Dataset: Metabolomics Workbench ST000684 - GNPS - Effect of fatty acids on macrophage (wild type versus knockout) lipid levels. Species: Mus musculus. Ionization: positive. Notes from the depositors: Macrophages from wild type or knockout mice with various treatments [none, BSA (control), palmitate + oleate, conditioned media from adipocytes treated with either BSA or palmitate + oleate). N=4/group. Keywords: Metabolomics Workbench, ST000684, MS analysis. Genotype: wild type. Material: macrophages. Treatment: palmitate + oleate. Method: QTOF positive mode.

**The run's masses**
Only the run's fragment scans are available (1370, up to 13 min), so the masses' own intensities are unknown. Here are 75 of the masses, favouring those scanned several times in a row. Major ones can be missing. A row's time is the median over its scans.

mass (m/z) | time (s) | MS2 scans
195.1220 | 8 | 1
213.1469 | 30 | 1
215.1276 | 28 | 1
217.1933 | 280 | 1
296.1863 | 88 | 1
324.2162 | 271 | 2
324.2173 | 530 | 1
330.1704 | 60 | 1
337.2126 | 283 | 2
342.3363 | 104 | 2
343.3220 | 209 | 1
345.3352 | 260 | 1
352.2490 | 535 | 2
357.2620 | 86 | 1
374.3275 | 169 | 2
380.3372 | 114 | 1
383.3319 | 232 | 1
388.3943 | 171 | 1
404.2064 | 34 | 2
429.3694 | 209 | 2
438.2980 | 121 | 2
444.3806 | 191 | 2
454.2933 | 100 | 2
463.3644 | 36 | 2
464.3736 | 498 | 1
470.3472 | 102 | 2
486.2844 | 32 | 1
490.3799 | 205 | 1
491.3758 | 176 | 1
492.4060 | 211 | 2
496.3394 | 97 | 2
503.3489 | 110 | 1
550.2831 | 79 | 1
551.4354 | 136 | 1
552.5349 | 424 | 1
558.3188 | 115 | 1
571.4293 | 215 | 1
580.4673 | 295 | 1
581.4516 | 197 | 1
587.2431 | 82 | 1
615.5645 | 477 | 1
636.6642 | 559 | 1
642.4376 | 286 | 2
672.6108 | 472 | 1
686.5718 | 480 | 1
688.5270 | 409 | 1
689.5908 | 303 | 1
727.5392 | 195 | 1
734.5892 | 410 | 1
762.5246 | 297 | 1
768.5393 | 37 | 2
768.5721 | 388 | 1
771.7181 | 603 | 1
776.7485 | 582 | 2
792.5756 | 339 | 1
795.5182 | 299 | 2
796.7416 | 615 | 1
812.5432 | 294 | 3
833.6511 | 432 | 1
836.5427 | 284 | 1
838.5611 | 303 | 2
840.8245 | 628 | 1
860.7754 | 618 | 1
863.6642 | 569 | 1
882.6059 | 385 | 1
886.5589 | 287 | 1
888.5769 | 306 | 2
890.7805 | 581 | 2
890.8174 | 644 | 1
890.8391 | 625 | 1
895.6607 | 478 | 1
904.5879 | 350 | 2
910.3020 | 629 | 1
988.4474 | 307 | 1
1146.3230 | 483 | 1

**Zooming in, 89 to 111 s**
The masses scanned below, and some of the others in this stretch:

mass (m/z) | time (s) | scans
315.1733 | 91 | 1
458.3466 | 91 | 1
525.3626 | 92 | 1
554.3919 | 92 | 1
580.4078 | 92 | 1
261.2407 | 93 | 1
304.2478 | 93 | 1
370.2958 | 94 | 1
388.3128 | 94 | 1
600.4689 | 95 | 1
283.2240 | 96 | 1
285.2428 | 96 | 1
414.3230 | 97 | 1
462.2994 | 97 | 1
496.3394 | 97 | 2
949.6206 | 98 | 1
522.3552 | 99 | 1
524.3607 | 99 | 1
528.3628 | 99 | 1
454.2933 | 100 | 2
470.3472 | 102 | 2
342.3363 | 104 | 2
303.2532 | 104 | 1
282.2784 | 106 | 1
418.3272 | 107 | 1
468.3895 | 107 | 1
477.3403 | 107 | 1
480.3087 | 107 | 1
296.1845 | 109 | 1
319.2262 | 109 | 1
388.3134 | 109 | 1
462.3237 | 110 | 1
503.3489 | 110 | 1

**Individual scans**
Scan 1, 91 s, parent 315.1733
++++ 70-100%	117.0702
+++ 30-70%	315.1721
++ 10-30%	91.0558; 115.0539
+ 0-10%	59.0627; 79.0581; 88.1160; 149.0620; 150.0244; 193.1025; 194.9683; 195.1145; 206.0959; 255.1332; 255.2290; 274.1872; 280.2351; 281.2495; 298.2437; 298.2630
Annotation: Fragments with one fitting formula: 117.0702 C9H9+, 115.0539 C9H7+. Formula: undetermined. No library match.

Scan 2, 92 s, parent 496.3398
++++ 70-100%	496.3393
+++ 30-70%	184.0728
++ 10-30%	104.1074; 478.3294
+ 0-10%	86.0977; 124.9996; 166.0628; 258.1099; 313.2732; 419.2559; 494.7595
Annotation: lysophosphatidylcholine; LPC 16:0; C24H50NO7P; [M+H]+. Branching and the place of the chain on the backbone are not determined.
Peak formulas, by exact mass: m/z 104.1074 C5H14NO+; m/z 124.9996 C2H6O4P+; m/z 184.0728 C5H15NO4P+; m/z 313.2732 C19H37O3+; m/z 478.3294 C24H49NO6P+; m/z 496.3393 precursor

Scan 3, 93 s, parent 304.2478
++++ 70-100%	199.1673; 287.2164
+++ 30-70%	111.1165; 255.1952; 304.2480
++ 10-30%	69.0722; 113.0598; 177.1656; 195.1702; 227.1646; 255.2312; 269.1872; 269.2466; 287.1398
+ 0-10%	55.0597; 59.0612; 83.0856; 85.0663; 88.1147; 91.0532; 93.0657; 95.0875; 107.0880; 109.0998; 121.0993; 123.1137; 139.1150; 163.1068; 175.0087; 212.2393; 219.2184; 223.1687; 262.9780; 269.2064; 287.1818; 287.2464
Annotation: Ion formula probably C16H34NO4+.

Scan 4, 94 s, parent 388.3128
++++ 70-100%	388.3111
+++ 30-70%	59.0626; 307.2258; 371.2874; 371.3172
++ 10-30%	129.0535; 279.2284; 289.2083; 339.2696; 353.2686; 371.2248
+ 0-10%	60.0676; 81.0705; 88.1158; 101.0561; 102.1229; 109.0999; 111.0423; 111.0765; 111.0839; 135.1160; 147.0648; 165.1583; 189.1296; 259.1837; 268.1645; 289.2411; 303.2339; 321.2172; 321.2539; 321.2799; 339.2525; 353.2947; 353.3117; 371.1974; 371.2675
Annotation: Neutral losses: NH3 to 371.2874. Fragments with one fitting formula: 135.1160 C10H15+, 81.0705 C6H9+. Formula: undetermined. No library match.

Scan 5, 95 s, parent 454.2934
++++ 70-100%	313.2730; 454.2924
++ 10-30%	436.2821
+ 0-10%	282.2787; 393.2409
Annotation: Fragments are those of a lysophosphatidylethanolamine. Mass fits LPE 16:0, C21H44NO7P, as [M+H]+.
Peak formulas, by exact mass: m/z 282.2787 C18H36NO+; m/z 313.2730 C19H37O3+; m/z 393.2409 C19H38O6P+; m/z 436.2821 C21H43NO6P+; m/z 454.2924 precursor

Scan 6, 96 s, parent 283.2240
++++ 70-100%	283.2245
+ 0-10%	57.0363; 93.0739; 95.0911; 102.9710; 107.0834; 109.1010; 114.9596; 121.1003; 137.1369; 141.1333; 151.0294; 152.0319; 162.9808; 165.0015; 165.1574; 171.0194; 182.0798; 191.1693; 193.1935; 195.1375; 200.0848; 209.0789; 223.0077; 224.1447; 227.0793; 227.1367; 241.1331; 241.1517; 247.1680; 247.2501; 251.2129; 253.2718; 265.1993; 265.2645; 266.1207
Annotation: Fragments with one fitting formula: 121.1003 C9H13+. Formula: undetermined. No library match.

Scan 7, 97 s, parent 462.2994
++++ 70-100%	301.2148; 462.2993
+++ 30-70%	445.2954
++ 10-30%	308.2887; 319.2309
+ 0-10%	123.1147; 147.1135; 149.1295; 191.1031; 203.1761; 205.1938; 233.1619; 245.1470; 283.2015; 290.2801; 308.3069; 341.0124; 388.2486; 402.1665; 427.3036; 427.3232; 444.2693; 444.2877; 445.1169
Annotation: Ion formula probably C23H45NO6P+. The call may need more than this one scan. Estimated probability 0.51.
Peak formulas, by exact mass: m/z 205.1938 C15H25+; m/z 301.2148 C20H29O2+; m/z 444.2877 C23H43NO5P+; m/z 462.2993 precursor

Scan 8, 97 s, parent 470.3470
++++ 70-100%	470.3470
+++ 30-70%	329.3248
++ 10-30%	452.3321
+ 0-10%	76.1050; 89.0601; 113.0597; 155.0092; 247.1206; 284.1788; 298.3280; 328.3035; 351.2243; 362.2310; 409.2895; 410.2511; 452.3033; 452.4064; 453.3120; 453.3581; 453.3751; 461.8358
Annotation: Ion formula probably C26H48NO6+. A better scan would help confirm this.

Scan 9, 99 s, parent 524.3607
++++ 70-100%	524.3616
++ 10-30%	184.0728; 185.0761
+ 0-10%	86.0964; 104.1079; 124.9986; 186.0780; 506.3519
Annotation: Ion formula C26H53NO7P+; adduct and structure open. Estimated probability 0.95. Class: Glycerophospholipids. What was isolated is the M+2 isotope of that ion.

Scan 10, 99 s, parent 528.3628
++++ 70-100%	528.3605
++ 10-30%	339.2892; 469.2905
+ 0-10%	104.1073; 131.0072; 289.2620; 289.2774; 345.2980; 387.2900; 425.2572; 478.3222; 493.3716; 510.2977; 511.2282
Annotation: Neutral losses: C3H9N to 469.2905. Fragments with one fitting formula: 104.1073 C5H14NO+. Formula: undetermined. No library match.

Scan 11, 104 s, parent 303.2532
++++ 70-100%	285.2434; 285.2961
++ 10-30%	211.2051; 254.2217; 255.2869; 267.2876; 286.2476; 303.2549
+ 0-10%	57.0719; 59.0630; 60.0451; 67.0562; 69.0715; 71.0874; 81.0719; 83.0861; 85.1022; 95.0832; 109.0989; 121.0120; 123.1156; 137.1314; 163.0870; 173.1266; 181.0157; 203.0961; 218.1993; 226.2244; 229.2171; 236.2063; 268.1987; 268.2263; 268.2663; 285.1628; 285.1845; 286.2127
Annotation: A weak lead: MG 14:0, C17H34O4, [M+H]+.

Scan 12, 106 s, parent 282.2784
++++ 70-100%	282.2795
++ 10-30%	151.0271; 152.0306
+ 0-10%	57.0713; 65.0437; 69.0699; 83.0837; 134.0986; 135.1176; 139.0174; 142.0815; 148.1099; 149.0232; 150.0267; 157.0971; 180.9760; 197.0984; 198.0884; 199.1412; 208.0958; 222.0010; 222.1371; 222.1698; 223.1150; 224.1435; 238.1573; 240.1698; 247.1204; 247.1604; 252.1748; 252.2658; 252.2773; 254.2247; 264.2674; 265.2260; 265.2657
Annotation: Ion formula probably C18H36NO+.

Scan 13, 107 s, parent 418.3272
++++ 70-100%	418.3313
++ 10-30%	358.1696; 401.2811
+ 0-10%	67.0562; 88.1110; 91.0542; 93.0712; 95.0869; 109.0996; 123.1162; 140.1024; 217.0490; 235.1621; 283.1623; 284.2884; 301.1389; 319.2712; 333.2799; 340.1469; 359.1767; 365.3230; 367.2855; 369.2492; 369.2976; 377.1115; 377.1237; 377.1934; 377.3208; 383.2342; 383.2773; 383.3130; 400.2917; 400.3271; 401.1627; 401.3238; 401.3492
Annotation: Fragments with one fitting formula: 123.1162 C9H15+, 91.0542 C7H7+, 88.1110 C5H14N+. Formula: undetermined. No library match.

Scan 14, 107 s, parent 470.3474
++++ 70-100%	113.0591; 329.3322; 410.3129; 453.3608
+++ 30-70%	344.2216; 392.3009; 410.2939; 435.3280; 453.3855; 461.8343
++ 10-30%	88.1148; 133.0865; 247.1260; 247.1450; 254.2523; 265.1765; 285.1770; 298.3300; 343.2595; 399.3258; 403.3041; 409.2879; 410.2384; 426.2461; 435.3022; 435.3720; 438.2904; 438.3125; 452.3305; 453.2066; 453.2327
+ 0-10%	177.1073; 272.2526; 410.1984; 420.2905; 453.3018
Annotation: Neutral losses: C6H6 to 392.3009. Fragments with one fitting formula: 133.0865 C6H13O3+. Formula: undetermined. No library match.

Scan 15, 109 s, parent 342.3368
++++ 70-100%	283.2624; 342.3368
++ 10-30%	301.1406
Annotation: [M]+ of C21H44NO2; a weak lead is hexadecanoylcholine, CCCCCCCCCCCCCCCC(=O)OCC[N+](C)(C)C or something close to it. Estimated probability 0.53. Class: Organonitrogen compounds.
Peak formulas, by exact mass: m/z 283.2624 C18H35O2+; m/z 342.3368 precursor

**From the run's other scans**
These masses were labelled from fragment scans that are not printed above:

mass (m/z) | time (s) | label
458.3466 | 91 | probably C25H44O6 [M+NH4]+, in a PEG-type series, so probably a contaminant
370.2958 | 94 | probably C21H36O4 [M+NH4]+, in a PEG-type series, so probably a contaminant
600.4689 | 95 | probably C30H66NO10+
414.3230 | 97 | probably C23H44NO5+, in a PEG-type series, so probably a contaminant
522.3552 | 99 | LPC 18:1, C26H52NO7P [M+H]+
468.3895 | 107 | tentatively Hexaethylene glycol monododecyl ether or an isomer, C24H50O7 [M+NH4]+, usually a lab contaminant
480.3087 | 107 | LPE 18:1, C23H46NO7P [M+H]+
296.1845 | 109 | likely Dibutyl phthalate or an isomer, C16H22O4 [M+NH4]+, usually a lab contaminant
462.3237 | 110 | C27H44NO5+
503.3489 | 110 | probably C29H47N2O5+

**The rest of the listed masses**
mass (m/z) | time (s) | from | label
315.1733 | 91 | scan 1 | unknown
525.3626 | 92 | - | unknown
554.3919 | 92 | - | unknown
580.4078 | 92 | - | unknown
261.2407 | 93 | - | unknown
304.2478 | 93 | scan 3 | tentatively C16H34NO4+
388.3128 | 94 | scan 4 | unknown
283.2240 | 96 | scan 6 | unknown
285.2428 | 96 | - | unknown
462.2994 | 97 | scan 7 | tentatively C23H45NO6P+
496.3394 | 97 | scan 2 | LPC 16:0, C24H50NO7P [M+H]+
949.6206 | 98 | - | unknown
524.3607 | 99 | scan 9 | perhaps an isotope peak of C26H53NO7P+
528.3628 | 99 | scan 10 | unknown
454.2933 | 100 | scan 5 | LPE 16:0, C21H44NO7P [M+H]+
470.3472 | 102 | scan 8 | tentatively C26H48NO6+
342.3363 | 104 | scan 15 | tentatively hexadecanoylcholine or an isomer, C21H44NO2 [M]+
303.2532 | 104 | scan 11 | tentatively MG 14:0, C17H34O4 [M+H]+
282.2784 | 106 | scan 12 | tentatively C18H36NO+
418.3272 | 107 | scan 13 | unknown
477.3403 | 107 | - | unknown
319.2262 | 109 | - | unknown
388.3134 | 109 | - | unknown